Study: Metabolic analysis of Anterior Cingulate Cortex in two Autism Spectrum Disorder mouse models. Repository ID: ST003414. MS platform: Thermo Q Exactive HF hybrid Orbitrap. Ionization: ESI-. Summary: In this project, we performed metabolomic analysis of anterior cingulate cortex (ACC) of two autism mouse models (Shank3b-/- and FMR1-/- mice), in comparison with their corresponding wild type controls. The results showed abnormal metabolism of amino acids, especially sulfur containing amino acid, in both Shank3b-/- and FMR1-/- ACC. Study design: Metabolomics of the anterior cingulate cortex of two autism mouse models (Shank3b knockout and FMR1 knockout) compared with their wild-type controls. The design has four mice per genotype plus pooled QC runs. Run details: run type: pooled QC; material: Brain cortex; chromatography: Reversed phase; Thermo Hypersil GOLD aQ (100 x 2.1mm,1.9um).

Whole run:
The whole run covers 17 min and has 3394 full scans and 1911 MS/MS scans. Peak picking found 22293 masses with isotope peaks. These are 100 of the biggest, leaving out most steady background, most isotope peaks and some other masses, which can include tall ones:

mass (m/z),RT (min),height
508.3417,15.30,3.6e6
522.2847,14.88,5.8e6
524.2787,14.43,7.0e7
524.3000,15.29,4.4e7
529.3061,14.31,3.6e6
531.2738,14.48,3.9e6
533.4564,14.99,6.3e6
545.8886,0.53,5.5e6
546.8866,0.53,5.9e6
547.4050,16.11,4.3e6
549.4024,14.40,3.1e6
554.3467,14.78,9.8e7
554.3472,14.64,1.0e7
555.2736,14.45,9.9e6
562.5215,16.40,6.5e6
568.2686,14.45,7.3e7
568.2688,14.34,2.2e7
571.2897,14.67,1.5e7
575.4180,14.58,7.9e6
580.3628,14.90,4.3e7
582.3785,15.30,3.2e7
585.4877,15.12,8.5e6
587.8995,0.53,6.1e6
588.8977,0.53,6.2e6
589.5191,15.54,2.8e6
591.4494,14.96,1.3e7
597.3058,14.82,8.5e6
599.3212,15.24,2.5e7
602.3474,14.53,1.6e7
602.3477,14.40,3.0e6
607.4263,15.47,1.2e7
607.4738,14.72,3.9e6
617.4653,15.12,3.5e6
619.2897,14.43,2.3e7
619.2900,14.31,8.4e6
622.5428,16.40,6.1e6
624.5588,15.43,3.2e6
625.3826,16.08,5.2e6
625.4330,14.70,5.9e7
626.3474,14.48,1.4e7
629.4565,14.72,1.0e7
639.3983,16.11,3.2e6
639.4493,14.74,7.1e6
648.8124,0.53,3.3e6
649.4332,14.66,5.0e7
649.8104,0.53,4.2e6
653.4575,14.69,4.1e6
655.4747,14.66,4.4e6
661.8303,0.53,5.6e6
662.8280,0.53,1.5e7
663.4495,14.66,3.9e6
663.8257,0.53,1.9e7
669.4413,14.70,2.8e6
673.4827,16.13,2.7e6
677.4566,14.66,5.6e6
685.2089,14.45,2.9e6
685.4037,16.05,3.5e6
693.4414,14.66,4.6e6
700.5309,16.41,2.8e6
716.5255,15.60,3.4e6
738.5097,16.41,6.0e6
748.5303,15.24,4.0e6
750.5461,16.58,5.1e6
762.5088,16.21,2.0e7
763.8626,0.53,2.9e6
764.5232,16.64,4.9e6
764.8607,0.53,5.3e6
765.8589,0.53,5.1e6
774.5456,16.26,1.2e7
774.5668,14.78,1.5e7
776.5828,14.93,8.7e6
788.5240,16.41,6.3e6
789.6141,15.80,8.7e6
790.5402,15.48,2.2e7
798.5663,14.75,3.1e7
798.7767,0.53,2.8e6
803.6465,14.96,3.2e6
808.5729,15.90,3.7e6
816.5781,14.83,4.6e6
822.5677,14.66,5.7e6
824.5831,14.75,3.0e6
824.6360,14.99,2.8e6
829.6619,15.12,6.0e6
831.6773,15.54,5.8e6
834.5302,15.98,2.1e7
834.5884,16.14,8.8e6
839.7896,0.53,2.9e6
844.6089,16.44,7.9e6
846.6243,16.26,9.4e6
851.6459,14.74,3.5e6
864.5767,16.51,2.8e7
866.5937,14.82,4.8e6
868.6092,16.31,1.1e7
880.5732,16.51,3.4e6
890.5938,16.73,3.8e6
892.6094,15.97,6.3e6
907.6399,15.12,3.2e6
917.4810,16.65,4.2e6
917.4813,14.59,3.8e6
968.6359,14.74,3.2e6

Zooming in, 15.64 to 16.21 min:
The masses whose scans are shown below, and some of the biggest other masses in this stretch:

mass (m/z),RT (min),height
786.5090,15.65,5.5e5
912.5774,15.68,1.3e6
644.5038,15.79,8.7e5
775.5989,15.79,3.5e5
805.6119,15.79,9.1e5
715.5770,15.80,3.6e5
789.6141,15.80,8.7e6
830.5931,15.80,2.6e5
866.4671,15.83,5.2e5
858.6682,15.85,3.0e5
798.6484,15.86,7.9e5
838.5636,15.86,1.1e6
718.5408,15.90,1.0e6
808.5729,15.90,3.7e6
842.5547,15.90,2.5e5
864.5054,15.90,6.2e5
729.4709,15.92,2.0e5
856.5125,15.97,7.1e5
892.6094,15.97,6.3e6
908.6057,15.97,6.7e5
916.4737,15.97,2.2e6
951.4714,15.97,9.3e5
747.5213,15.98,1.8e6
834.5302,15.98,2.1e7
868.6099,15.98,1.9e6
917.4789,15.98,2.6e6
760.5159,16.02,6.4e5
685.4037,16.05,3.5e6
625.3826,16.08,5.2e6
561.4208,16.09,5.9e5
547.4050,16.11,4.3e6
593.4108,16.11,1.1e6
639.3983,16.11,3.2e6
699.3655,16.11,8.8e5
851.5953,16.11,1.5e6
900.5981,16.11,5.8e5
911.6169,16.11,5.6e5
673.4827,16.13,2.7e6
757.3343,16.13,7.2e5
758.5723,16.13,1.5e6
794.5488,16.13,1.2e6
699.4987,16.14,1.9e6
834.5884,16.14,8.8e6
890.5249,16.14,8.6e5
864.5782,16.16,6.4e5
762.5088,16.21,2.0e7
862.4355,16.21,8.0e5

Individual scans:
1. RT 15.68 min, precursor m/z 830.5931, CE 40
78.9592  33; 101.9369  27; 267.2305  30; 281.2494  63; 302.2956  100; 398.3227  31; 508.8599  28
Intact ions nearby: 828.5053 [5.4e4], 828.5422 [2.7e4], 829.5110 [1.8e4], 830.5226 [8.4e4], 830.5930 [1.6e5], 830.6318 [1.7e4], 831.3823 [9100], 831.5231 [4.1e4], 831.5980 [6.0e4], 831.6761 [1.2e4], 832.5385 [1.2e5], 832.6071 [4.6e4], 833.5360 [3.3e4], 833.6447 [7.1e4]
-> Assigned product ions: 281.2494 C18H33O2-, 78.9592 O3P-. Best ion formula, uncertain: C45H85NO10P-.

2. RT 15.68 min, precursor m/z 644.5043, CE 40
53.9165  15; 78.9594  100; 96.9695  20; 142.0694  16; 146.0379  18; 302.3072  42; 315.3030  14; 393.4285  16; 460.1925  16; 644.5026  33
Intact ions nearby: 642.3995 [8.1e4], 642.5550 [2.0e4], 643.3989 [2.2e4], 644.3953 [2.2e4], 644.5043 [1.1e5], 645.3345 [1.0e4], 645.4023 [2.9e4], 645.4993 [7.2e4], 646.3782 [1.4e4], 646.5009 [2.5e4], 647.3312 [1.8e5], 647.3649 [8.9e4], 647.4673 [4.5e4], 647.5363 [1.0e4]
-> Assigned ions: 302.3072 C18H40NO2-, 96.9695 H2O4P-, 78.9594 O3P-. Likely formula C36H72NO6P ([M-H]-, ion C36H71NO6P-).

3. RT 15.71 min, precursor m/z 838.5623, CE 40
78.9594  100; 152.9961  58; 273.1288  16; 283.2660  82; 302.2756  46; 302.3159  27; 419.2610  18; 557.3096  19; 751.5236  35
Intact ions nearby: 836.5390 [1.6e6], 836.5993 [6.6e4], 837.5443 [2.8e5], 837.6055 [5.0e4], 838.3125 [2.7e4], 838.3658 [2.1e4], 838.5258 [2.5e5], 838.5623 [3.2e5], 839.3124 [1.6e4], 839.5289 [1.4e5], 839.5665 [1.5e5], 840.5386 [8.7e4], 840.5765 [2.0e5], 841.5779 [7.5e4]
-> Best ion formula, uncertain: C46H81NO10P-. A better scan would help confirm this.

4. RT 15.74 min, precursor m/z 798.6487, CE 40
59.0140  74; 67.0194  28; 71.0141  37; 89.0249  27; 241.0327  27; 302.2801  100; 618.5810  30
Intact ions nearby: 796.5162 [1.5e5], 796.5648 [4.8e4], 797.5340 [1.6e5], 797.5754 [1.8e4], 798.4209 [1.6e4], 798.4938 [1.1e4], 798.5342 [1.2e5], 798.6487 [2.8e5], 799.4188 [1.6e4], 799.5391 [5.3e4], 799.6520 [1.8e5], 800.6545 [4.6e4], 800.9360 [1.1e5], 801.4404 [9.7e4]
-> Best ion formula, uncertain: C46H88NO9-. A better scan would help confirm this.

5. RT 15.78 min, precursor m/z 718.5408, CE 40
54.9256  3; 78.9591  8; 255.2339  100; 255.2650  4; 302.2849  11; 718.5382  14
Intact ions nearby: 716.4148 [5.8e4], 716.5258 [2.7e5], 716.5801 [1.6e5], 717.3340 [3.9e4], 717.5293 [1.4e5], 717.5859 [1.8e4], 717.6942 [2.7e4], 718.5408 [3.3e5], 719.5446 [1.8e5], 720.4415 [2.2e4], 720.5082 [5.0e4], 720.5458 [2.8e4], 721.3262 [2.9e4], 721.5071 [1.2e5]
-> Assigned product ions: 255.2339 C16H31O2-, 78.9591 O3P-. Likely the lipid PE 34:0 (C39H78NO8P, [M-H]-).

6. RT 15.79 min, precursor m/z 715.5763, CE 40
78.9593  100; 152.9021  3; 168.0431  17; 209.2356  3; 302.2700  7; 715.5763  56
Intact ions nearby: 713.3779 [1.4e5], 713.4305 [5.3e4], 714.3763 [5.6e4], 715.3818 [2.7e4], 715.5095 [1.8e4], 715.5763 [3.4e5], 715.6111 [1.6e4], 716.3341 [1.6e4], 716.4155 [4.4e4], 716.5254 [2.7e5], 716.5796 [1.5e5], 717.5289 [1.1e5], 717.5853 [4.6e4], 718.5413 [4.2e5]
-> Likely the lipid SM 35:1;O2 (C40H81N2O6P, [M-H]-).

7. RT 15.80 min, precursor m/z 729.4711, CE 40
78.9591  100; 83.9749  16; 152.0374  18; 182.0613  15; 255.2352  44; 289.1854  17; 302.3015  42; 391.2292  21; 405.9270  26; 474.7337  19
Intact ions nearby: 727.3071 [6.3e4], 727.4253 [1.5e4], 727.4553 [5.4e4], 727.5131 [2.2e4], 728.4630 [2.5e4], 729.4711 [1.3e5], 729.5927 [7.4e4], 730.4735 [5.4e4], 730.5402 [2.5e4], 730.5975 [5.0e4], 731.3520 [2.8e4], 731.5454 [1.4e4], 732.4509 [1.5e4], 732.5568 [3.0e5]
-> Best ion formula, uncertain: C39H70O10P-. A better scan would help confirm this.

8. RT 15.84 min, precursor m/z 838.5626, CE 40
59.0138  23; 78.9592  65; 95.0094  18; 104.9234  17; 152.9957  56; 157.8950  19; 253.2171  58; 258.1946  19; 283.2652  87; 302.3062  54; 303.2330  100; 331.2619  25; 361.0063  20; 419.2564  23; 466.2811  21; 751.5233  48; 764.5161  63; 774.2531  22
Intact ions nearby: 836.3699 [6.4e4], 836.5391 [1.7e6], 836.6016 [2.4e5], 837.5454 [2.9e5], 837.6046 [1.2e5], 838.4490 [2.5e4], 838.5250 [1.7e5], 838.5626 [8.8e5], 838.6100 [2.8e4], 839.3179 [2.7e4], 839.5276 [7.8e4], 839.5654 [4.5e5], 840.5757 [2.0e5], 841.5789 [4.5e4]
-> Assigned ions: 303.2330 C20H31O2-, 283.2652 C18H35O2-. Likely the lipid PS 40:4 (C46H82NO10P, [M-H]-).

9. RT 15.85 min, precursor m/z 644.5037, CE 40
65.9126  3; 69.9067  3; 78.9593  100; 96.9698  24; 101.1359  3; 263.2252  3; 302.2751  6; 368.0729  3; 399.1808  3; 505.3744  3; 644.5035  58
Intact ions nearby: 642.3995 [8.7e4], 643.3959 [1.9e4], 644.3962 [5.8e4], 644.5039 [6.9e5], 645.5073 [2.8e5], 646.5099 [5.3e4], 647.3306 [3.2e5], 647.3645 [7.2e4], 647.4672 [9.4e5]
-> Fragment formulas: 96.9698 H2O4P-, 78.9593 O3P-. [M-H]- of CerP 36:1;O2, C36H72NO6P.

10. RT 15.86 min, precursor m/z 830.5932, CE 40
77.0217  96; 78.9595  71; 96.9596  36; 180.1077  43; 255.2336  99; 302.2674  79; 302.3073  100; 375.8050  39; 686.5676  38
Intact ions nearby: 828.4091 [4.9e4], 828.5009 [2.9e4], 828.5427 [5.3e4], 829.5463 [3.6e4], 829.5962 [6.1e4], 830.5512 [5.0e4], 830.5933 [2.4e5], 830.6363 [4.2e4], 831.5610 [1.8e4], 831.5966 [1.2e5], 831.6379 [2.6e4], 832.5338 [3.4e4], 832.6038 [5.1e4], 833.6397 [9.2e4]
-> Assigned ions: 686.5676 C43H77NO3P-, 302.3073 C18H40NO2-, 255.2336 C16H31O2-, 78.9595 O3P-. Best ion formula, uncertain: C45H85NO10P-.

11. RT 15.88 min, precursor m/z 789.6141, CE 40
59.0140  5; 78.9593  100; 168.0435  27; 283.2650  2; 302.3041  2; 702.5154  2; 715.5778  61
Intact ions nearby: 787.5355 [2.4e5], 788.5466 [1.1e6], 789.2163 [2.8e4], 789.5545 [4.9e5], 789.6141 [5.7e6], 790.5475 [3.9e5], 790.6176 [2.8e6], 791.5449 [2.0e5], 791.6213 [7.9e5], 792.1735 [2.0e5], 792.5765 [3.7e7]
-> Fragments: 715.5778 C40H80N2O6P-, 168.0435 C4H11NO4P-, 78.9593 O3P-. [M+CH3COO]- of SM 36:1;O2, C41H83N2O6P.

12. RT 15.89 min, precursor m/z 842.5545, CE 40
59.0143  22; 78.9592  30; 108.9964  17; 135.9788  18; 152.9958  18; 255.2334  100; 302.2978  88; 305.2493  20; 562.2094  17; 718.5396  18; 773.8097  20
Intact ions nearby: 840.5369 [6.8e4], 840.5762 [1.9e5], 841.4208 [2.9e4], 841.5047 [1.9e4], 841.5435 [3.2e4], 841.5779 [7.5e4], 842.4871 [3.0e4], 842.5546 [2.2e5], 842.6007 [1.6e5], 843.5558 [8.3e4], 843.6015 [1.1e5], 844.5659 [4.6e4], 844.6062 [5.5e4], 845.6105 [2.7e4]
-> Tentatively the lipid PC 36:4;O (C44H80NO9P, [M+HCOO]-). A better scan would help confirm this.

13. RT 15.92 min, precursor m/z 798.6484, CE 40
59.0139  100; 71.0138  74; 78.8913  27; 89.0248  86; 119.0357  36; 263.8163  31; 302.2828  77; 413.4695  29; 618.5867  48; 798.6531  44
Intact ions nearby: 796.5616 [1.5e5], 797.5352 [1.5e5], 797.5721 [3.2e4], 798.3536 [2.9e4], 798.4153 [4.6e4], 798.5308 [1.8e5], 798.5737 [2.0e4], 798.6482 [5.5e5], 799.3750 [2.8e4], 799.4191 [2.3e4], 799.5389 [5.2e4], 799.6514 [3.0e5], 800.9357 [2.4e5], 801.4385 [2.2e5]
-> Assigned product ions: 618.5867 C40H76NO3-, 119.0357 C4H7O4-, 89.0248 C3H5O3-, 71.0138 C3H3O2-, 59.0139 C2H3O2-. Likely the lipid HexCer 40:1;O3 (C46H89NO9, [M-H]-).

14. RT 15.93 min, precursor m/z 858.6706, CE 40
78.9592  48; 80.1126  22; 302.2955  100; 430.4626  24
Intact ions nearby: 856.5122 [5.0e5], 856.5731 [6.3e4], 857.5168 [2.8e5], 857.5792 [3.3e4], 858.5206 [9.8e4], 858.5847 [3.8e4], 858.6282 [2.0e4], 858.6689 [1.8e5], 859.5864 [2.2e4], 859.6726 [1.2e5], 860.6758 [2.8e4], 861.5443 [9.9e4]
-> Elutes with scan 13, and the two masses fit one molecule, C46H89NO9, as [M-H]- there and [M+CH3COO]- here. So this ion is probably C48H92NO11-.

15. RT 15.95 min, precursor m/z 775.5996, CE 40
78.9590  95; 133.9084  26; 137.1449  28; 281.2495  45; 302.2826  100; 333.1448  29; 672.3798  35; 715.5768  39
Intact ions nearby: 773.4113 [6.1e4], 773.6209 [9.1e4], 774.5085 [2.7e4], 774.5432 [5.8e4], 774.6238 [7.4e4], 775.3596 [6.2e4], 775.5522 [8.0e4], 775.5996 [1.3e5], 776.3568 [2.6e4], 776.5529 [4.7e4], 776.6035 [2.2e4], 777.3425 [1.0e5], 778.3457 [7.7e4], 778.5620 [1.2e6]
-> Elutes with scan 6, and the two masses fit one molecule, C40H81N2O6P, as [M-H]- there and [M+CH3COO]- here. That would make the ion C42H84N2O8P-.

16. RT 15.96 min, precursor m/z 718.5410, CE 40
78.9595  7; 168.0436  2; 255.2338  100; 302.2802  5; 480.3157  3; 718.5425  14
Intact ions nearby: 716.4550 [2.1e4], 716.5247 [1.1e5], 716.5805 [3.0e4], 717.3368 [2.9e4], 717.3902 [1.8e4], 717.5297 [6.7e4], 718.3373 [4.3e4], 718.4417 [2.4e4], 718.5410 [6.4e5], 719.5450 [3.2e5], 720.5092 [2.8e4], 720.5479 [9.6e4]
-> Peaks explained: 255.2338 C16H31O2-, 78.9595 O3P-. Likely the lipid PE 34:0 (C39H78NO8P, [M-H]-).

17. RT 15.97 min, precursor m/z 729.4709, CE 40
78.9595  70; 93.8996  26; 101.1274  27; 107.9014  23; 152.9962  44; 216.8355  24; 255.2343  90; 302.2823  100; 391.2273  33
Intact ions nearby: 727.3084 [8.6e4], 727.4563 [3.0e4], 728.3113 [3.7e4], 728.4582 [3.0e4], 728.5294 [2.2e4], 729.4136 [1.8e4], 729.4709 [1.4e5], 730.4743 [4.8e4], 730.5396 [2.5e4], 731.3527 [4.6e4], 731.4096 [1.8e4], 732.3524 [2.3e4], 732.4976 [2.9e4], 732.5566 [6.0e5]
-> Best ion formula, uncertain: C39H70O10P-. A better scan would help confirm this.

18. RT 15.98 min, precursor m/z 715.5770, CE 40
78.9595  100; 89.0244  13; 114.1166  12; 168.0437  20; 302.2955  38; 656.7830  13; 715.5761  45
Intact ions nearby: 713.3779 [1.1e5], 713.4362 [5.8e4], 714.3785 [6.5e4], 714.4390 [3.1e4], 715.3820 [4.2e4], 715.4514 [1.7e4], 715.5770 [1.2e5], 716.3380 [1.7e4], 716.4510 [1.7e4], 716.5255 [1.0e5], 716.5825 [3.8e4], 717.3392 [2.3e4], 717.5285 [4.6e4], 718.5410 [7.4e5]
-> Appears at about the same time as scan 11, whose fragments include this mass, so it may be a piece formed before the scan. From this scan alone: Likely the lipid SM 35:1;O2 (C40H81N2O6P, [M-H]-). A better scan would help confirm this.

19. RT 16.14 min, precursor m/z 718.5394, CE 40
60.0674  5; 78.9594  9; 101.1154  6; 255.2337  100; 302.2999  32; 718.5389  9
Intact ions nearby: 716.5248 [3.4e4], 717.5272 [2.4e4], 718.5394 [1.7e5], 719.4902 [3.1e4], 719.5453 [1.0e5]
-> Ranked ion formulas (unconfirmed): C39H77NO8P- 0.59. Under C39H77NO8P-: assigned product ions: 255.2337 C16H31O2-, 78.9594 O3P-.

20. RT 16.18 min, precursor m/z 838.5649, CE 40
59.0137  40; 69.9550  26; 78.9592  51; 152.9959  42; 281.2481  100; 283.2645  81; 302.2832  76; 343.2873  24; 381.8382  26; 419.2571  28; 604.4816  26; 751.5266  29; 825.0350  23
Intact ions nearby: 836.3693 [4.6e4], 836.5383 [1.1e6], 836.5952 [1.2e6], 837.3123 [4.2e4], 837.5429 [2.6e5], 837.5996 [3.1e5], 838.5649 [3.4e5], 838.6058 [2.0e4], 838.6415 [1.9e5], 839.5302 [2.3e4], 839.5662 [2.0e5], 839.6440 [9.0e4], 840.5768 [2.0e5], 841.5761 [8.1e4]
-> Assigned product ions: 283.2645 C18H35O2-, 152.9959 C3H6O5P-, 78.9592 O3P-, 59.0137 C2H3O2-. Best ion formula, uncertain: C46H81NO10P-.

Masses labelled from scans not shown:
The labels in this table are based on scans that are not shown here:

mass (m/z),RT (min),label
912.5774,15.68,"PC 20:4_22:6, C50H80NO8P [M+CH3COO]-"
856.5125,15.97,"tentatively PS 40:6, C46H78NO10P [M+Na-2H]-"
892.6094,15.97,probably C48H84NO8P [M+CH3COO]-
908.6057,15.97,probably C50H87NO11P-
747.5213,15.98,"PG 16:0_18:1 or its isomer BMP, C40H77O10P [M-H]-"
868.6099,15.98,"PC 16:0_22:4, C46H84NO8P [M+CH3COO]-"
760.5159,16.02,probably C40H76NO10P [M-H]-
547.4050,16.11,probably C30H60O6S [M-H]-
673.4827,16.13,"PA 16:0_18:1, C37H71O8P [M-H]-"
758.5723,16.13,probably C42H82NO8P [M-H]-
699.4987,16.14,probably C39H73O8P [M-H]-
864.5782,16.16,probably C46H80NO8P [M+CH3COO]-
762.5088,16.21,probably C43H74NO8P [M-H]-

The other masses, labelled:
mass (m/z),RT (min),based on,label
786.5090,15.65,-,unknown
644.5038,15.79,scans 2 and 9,"CerP 36:1;O2, C36H72NO6P [M-H]-"
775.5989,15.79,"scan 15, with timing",probably [M+HCOO]- of the molecule that gives 789.6141 (SM 36:1;O2)
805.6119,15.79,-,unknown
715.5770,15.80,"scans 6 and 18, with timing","likely SM 35:1;O2, C40H81N2O6P [M-H]-, though it may just be an in-source fragment of the molecule that gives 789.6141 (SM 36:1;O2)"
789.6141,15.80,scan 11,"SM 36:1;O2, C41H83N2O6P [M+CH3COO]-"
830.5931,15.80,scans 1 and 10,tentatively C45H85NO10P-
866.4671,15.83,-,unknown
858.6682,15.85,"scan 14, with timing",probably [M+CH3COO]- of the molecule that gives 798.6484 (likely HexCer 40:1;O3)
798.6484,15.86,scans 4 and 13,"likely HexCer 40:1;O3, C46H89NO9 [M-H]-"
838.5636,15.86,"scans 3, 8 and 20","likely PS 40:4, C46H82NO10P [M-H]-"
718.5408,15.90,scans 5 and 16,"likely PE 34:0, C39H78NO8P [M-H]-"
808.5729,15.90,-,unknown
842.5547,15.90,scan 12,"tentatively PC 36:4;O, C44H80NO9P [M+HCOO]-"
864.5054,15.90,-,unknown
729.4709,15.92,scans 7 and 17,tentatively C39H70O10P-
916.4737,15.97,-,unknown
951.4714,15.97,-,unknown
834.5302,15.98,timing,probably [M-H]- of the molecule that gives 856.5125 (tentatively PS 40:6)
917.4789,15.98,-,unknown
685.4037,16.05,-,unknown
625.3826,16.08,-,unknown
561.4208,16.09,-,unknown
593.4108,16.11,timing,probably [M+HCOO]- of the molecule that gives 547.4050 (C30H60O6S)
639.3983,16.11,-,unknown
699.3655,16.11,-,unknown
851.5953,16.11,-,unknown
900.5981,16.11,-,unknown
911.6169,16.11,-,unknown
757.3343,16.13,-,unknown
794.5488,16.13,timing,probably [M+Cl]- of the molecule that gives 758.5723 (C42H82NO8P)
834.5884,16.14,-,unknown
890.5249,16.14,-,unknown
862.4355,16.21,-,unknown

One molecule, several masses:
- At 15.80 min, 2 masses probably come from one molecule, SM 36:1;O2 (C41H83N2O6P): 789.6141 [M+CH3COO]- and 775.5989 [M+HCOO]-.
- At 15.86 min, 2 masses probably come from one molecule, likely HexCer 40:1;O3 (C46H89NO9): 798.6484 [M-H]- and 858.6682 [M+CH3COO]-.
- At 15.97 min, 2 masses probably come from one molecule, tentatively PS 40:6 (C46H78NO10P): 856.5125 [M+Na-2H]- and 834.5302 [M-H]-.
- At 16.11 min, 2 masses probably come from one molecule, C30H60O6S: 547.4050 [M-H]- and 593.4108 [M+HCOO]-.
- At 16.13 min, 2 masses probably come from one molecule, C42H82NO8P: 758.5723 [M-H]- and 794.5488 [M+Cl]-.